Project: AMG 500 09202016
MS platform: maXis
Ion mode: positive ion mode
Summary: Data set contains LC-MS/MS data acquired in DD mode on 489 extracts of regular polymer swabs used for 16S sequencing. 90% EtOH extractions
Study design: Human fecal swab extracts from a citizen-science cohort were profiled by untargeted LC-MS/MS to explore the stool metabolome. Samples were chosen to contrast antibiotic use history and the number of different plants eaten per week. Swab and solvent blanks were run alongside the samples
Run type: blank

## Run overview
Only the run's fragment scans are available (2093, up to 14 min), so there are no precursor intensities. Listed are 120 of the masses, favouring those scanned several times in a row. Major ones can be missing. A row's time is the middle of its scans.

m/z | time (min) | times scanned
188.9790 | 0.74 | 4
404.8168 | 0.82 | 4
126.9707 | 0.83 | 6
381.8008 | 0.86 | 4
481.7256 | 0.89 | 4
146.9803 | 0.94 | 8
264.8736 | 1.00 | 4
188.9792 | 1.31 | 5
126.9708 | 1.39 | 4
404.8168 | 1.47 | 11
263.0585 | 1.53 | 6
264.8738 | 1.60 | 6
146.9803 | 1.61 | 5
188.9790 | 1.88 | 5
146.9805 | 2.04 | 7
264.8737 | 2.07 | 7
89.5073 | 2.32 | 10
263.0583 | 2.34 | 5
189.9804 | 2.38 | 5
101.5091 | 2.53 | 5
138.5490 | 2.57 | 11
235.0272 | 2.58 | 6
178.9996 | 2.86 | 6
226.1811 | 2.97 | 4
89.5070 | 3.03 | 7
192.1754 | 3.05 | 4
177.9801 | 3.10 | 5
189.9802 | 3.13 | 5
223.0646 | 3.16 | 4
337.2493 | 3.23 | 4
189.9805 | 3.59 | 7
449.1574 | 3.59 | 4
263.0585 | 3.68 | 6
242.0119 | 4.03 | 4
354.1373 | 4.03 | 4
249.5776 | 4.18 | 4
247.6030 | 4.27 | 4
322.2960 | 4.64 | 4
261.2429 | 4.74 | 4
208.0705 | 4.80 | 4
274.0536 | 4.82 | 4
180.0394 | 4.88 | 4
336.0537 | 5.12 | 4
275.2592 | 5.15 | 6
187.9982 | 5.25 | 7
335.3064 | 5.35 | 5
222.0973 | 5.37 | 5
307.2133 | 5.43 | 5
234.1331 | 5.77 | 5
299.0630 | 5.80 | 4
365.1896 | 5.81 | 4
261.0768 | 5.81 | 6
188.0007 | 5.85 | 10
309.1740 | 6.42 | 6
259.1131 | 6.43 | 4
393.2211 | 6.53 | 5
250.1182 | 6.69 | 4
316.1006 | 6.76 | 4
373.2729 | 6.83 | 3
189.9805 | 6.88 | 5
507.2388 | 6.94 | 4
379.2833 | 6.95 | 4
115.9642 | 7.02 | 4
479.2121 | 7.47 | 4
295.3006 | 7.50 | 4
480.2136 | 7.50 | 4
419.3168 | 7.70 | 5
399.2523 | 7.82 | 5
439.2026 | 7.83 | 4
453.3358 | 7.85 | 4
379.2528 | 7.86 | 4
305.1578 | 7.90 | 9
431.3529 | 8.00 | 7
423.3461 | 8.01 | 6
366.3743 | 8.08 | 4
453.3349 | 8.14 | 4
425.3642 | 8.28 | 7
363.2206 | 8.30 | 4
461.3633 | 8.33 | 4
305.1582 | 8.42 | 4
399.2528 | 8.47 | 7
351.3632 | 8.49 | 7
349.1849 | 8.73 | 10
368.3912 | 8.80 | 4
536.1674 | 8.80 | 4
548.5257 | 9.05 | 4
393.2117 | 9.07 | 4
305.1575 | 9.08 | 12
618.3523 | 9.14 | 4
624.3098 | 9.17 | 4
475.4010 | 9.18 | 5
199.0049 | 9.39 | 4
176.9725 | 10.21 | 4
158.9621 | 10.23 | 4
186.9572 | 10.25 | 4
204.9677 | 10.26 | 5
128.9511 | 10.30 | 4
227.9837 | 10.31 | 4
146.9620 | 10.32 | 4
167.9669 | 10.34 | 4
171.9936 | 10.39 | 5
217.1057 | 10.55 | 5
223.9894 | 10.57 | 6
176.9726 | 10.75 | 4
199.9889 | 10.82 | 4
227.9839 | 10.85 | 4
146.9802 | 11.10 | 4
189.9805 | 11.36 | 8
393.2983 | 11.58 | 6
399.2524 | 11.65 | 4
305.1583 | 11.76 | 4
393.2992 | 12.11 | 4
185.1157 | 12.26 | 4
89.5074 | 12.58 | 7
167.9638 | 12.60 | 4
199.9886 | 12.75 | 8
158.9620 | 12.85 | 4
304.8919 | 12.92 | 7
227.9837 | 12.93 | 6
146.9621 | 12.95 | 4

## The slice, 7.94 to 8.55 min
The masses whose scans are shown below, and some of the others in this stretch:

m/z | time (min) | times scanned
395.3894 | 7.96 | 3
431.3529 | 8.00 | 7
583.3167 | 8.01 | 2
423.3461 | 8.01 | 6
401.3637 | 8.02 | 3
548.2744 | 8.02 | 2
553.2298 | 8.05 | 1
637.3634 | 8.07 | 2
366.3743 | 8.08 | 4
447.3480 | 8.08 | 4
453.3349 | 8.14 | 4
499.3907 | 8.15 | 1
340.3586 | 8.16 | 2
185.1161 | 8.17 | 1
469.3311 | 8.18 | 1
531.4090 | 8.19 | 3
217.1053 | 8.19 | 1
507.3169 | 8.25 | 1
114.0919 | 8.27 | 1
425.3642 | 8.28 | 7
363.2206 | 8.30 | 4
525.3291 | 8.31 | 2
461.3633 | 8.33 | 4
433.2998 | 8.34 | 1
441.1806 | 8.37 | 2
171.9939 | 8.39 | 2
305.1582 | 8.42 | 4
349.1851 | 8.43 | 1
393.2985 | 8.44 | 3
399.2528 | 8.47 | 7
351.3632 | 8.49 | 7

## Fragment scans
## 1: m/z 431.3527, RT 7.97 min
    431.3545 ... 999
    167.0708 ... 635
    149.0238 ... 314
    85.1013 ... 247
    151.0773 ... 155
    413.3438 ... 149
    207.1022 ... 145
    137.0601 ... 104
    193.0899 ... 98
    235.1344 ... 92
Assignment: Best ion formula, uncertain: C28H47O3+.

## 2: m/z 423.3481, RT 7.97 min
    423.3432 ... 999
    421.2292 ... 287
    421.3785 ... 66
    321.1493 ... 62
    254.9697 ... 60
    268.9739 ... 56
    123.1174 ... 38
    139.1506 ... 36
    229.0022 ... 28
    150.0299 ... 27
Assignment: No formula scored well. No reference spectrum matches.

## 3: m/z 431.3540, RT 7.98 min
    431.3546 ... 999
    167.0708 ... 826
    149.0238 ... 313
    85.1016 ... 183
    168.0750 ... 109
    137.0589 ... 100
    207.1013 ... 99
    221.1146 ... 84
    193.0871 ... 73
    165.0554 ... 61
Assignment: Best ion formula, uncertain: C28H47O3+. A better scan would help confirm this.

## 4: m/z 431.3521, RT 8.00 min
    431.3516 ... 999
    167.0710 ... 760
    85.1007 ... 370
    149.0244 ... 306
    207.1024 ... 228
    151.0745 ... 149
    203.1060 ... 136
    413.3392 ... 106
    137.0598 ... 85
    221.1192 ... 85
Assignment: Precursor loses H2O to 413.3392. C28H47O3+; most likely C28H46O3 as [M+H]+. No structure assigned.
Possible structures for C28H46O3 [M+H]+ (probability):
- CC(=CCC1=C(O)C(C)=C(C)C(=O)C1=O)CCCC(C)CCCC(C)CCCC(C)C (0.15)
- CC1=C(C)C2=C(CCC(C)(CCCC(C)CCCC(C)CCCC(C)C)O2)C(=O)C1=O (0.08)
- COC1=C(CC=C(C)CCCC(C)CCCC(C)CCCC(C)C)C(=O)C(C)=CC1=O (0.06)
- Cc1cc2c(c(C)c1O)C(=O)CC(C)(CCCC(C)CCCC(C)CCCC(C)C)O2 (0.04)
- something else (0.67)

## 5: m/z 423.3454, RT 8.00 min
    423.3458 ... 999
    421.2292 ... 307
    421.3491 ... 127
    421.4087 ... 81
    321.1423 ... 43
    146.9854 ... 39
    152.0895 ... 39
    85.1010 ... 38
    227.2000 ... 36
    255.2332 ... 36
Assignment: Composition C24H48NaO4+; not identified further. Another ion of the same compound would help confirm this.

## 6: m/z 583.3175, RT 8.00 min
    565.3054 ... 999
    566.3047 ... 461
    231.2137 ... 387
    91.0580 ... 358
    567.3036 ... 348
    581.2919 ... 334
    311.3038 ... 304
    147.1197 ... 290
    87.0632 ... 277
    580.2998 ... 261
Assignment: Precursor loses H2O to 565.3054. No formula scored well. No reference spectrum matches.

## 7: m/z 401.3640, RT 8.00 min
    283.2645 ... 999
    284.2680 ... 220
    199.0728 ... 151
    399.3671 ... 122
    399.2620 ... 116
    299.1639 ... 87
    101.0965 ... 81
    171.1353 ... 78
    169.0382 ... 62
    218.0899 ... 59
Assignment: Best ion formula, uncertain: C24H49O4+.
Possible structures for C24H48O4 [M+H]+ (probability):
- 2-(2-butoxyethoxy)ethyl hexadecanoate, CCCCCCCCCCCCCCCC(=O)OCCOCCOCCCC (0.20)
- 2-(2-butoxyethoxy)ethyl 2-hexyldecanoate, CCCCCCCCC(CCCCCC)C(=O)OCCOCCOCCCC (0.05)
- 6-hydroxyhexyl 12-hydroxyoctadecanoate, CCCCCCC(O)CCCCCCCCCCC(=O)OCCCCCCO (0.05)
- something else (0.70)

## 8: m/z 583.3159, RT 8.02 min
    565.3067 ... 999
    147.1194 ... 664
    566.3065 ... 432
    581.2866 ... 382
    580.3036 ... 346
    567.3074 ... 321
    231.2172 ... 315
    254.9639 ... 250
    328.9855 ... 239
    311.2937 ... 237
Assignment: Precursor loses H2O to 565.3067. No formula scored well. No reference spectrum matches.

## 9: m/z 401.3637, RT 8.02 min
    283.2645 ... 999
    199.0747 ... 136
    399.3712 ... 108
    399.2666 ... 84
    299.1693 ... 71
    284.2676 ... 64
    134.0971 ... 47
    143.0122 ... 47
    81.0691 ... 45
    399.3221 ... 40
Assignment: C24H49O4+; most likely C24H48O4 as [M+H]+. No structure assigned. Class: Fatty Acyls.
Possible structures for C24H48O4 [M+H]+ (probability):
- 2-(2-butoxyethoxy)ethyl hexadecanoate, CCCCCCCCCCCCCCCC(=O)OCCOCCOCCCC (0.29)
- 2-(2-butoxyethoxy)ethyl 2-hexyldecanoate, CCCCCCCCC(CCCCCC)C(=O)OCCOCCOCCCC (0.08)
- 6-hydroxyhexyl 12-hydroxyoctadecanoate, CCCCCCC(O)CCCCCCCCCCC(=O)OCCCCCCO (0.06)
- something else (0.57)

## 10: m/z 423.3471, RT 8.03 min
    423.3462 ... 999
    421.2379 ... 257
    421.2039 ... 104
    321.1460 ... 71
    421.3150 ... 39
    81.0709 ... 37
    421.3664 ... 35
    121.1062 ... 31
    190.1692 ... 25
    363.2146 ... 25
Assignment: Elutes with scan 9, and together they fit one molecule, C24H48O4, as [M+H]+ there and [M+Na]+ here. That would make the ion C24H48NaO4+.

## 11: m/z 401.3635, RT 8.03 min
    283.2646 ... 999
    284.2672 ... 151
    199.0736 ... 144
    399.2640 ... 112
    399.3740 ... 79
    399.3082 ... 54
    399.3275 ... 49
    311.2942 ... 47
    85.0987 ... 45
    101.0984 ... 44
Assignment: C24H49O4+; most likely C24H48O4 as [M+H]+. No structure assigned. Class: Fatty Acyls.
Possible structures for C24H48O4 [M+H]+ (probability):
- 2-(2-butoxyethoxy)ethyl hexadecanoate, CCCCCCCCCCCCCCCC(=O)OCCOCCOCCCC (0.27)
- 2-(2-butoxyethoxy)ethyl 2-hexyldecanoate, CCCCCCCCC(CCCCCC)C(=O)OCCOCCOCCCC (0.07)
- 6-hydroxyhexyl 12-hydroxyoctadecanoate, CCCCCCC(O)CCCCCCCCCCC(=O)OCCCCCCO (0.05)
- something else (0.61)

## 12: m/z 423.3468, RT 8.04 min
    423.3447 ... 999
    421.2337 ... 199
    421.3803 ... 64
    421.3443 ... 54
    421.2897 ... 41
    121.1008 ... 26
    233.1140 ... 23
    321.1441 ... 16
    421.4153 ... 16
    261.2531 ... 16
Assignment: Elutes with scan 9, and together they fit one molecule, C24H48O4, as [M+H]+ there and [M+Na]+ here. The ion is then C24H48NaO4+.

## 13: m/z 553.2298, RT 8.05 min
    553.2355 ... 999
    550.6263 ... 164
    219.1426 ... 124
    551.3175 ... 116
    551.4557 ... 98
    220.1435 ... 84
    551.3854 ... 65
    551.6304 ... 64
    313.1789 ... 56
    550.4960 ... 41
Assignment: No formula scored well. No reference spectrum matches.

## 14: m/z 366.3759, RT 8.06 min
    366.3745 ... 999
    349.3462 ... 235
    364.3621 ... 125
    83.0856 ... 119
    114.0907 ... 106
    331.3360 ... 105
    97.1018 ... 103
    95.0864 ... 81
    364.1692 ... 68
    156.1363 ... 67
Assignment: No formula scored well. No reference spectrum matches.

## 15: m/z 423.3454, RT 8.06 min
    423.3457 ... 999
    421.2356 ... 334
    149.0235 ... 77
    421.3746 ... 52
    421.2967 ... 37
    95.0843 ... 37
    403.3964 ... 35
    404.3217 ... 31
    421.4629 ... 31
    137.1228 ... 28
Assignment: Comes out with scan 9, and together they fit one molecule, C24H48O4, as [M+H]+ there and [M+Na]+ here. That would make the ion C24H48NaO4+.

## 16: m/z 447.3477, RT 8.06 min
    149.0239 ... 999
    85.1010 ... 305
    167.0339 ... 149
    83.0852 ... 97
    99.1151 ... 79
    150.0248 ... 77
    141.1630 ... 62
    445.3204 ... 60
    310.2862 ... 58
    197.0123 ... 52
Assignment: C28H47O4+; most likely C28H46O4 as [M+H]+. No structure assigned. Class: Benzene and substituted derivatives.

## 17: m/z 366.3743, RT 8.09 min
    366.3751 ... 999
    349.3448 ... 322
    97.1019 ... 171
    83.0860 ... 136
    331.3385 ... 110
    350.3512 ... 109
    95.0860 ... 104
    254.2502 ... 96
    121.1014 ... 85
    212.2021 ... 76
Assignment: Precursor loses H2O + NH3 to 331.3385. Tentatively the lipid FA 24:1 amide (C24H47NO, [M+H]+).

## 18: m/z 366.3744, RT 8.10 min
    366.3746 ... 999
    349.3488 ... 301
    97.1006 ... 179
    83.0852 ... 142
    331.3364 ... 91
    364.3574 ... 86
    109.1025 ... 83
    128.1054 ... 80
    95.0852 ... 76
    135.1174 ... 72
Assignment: Precursor loses NH3 to 349.3488, H2O + NH3 to 331.3364. Composition C24H48NO+; not identified further.

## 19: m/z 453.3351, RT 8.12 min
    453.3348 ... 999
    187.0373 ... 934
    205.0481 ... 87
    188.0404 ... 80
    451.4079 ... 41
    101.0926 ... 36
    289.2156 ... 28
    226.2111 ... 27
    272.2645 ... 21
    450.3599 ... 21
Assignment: Best ion formula, uncertain: C30H45O3+. A better scan would help confirm this.

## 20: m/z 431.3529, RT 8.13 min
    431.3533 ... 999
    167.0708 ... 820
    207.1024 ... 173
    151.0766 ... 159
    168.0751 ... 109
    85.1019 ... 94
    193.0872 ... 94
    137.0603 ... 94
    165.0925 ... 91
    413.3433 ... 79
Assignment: Composition C28H47O3+; not identified further.

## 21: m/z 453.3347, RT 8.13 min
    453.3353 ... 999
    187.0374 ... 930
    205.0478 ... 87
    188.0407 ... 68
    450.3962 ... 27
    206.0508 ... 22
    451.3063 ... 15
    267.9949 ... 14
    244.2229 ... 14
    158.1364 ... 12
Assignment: Best ion formula, uncertain: C30H45O3+. A better scan would help confirm this.

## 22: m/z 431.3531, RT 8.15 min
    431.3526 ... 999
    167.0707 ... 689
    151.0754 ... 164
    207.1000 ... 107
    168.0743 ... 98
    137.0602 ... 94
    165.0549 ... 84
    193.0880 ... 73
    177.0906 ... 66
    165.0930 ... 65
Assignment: Composition C28H47O3+; not identified further.

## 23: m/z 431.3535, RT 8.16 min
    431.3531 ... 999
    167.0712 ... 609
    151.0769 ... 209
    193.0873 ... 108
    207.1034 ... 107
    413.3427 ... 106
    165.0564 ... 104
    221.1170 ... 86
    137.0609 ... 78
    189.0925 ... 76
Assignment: Precursor loses H2O to 413.3427. Best ion formula, uncertain: C28H47O3+. A better scan would help confirm this.

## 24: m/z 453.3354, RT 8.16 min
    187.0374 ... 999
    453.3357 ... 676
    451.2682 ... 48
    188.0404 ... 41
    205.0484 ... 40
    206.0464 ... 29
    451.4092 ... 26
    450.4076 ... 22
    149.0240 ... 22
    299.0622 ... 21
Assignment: Best ion formula, uncertain: C28H46NaO3+.
Possible structures for C28H46O3 [M+Na]+ (probability):
- Cc1c(O)cc2c(c1C=O)OC(C)(CCCC(C)CCCC(C)CCCC(C)C)CC2 (0.11)
- Cc1cc(O)c(C=O)c2c1OC(C)(CCCC(C)CCCC(C)CCCC(C)C)CC2 (0.10)
- CC(=O)c1c(O)ccc2c1OC(C)(CCCC(C)CCCC(C)CCCC(C)C)CC2 (0.06)
- CC(=O)c1cc2c(cc1O)OC(C)(CCCC(C)CCCC(C)CCCC(C)C)CC2 (0.04)
- something else (0.69)

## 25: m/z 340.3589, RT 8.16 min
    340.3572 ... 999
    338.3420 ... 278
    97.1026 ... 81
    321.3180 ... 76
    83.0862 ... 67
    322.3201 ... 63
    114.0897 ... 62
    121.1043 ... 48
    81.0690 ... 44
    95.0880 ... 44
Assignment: Composition C22H46NO+; not identified further. A better scan would help confirm this.

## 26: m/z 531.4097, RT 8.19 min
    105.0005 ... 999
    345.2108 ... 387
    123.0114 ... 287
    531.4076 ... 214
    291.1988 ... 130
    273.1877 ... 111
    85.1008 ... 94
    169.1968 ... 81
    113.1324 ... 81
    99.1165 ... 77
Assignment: [M+H]+ of C30H58O5S; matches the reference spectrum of CCCCCCCCCCCCOC(=O)CCSCCC(=O)OCCCCCCC(O)CCCCC. The spectrum does not place double bonds or branches. Compound class: Organic acids and derivatives / Carboxylic acids and derivatives.

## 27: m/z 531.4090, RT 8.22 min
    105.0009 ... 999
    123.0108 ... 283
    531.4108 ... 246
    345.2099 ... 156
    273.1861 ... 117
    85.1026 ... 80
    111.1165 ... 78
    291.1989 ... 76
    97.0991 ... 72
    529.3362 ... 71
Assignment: Level 3: C30H58O5S | [M+H]+ | CCCCCCCCCCCCOC(=O)CCSCCC(=O)OCCCCCCC(O)CCCCC or isomer Chain isomers are possible.

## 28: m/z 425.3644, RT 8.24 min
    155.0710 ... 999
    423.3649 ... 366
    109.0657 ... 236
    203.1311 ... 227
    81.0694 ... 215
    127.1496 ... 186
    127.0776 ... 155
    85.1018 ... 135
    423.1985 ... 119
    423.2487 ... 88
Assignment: Best ion formula, uncertain: C26H49O4+. Class: Fatty Acyls.

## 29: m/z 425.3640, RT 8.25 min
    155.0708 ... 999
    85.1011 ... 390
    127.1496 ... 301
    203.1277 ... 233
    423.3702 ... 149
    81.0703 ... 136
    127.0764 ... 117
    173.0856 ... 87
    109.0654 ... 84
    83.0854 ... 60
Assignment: Likely DINCH, CC(C)CCCCCCOC(=O)C1CCCCC1C(=O)OCCCCCCC(C)C (C26H48O4, [M+H]+). Class: Fatty Acyls.
Possible structures for C26H48O4 [M+H]+ (probability):
- DINCH, CC(C)CCCCCCOC(=O)C1CCCCC1C(=O)OCCCCCCC(C)C (0.76)
- dinonyl cyclohexane-1,2-dicarboxylate, CCCCCCCCCOC(=O)C1CCCCC1C(=O)OCCCCCCCCC (0.04)
- something else (0.20)

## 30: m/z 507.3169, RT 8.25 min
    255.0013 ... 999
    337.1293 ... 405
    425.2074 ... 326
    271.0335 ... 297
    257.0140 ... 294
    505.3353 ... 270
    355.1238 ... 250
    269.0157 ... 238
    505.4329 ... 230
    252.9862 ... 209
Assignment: No formula scored well. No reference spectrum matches.

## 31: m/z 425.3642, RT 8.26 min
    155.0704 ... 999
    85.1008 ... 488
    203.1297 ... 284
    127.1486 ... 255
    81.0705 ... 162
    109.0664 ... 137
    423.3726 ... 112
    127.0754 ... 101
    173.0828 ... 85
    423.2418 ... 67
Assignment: Candidate ion formulas, none certain: C26H49O4+, score 0.42. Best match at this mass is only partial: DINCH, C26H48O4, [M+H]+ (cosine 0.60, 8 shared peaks).

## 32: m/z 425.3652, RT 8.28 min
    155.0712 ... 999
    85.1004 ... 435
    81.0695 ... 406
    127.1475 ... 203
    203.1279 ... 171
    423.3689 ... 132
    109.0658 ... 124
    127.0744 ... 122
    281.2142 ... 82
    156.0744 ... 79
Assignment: No formula scored well. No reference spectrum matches.

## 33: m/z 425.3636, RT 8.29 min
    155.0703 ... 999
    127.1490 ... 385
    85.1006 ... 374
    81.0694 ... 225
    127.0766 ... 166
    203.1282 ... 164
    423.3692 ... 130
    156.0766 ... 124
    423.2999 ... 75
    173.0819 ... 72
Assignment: Likely DINCH, CC(C)CCCCCCOC(=O)C1CCCCC1C(=O)OCCCCCCC(C)C (C26H48O4, [M+H]+). Class: Fatty Acyls.
Possible structures for C26H48O4 [M+H]+ (probability):
- DINCH, CC(C)CCCCCCOC(=O)C1CCCCC1C(=O)OCCCCCCC(C)C (0.77)
- dinonyl cyclohexane-1,2-dicarboxylate, CCCCCCCCCOC(=O)C1CCCCC1C(=O)OCCCCCCCCC (0.04)
- something else (0.19)

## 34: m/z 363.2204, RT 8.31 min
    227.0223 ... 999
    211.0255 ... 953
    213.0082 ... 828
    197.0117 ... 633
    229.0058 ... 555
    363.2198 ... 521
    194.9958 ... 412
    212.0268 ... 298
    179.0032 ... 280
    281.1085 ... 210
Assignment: No formula scored well. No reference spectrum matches.

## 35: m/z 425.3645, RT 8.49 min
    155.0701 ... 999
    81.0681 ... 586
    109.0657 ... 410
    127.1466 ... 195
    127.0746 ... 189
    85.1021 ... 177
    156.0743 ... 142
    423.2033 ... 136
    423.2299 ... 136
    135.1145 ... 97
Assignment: Tentatively DINCH, CC(C)CCCCCCOC(=O)C1CCCCC1C(=O)OCCCCCCC(C)C or a related isomer (C26H48O4, [M+H]+).
Possible structures for C26H48O4 [M+H]+ (probability):
- DINCH, CC(C)CCCCCCOC(=O)C1CCCCC1C(=O)OCCCCCCC(C)C (0.34)
- dinonyl cyclohexane-1,2-dicarboxylate, CCCCCCCCCOC(=O)C1CCCCC1C(=O)OCCCCCCCCC (0.04)
- something else (0.62)

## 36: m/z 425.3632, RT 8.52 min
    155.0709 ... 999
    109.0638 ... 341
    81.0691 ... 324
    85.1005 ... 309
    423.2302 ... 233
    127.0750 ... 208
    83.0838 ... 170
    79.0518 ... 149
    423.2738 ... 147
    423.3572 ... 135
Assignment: Tentatively DINCH, CC(C)CCCCCCOC(=O)C1CCCCC1C(=O)OCCCCCCC(C)C (C26H48O4, [M+H]+).
Possible structures for C26H48O4 [M+H]+ (probability):
- DINCH, CC(C)CCCCCCOC(=O)C1CCCCC1C(=O)OCCCCCCC(C)C (0.57)
- dinonyl cyclohexane-1,2-dicarboxylate, CCCCCCCCCOC(=O)C1CCCCC1C(=O)OCCCCCCCCC (0.13)
- something else (0.30)

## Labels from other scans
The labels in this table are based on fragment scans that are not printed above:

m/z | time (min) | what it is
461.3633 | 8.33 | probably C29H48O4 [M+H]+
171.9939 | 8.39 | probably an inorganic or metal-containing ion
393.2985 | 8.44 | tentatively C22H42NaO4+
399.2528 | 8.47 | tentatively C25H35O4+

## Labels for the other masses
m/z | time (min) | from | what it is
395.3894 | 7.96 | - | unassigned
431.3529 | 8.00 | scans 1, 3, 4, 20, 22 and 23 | probably C28H46O3 [M+H]+
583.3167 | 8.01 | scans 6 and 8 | unassigned
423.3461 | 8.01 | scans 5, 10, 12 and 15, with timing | probably [M+Na]+ of the molecule that gives 401.3637 (C24H48O4)
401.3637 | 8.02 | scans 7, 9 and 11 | probably C24H48O4 [M+H]+
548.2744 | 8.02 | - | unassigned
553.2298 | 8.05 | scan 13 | unassigned
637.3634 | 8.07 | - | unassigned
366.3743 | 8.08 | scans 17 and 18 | tentatively FA 24:1 amide, C24H47NO [M+H]+, usually a lab contaminant
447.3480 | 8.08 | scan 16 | probably C28H46O4 [M+H]+
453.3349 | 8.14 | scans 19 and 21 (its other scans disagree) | tentatively C30H45O3+
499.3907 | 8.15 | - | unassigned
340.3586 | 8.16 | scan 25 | probably C22H46NO+
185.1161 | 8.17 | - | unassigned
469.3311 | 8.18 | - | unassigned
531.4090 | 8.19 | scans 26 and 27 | putatively CCCCCCCCCCCCOC(=O)CCSCCC(=O)OCCCCCCC(O)CCCCC or an isomer, C30H58O5S [M+H]+, usually a lab contaminant
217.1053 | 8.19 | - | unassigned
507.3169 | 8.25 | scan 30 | unassigned
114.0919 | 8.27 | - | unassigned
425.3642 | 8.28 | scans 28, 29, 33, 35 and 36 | likely DINCH, C26H48O4 [M+H]+, usually a lab contaminant
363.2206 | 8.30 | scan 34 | unassigned
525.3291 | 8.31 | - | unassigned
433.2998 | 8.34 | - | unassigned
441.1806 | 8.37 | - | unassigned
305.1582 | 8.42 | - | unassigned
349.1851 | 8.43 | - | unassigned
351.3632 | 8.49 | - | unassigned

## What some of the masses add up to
- At 8.02 min, 2 masses probably come from one molecule, C24H48O4: 401.3637 [M+H]+ and 423.3461 [M+Na]+.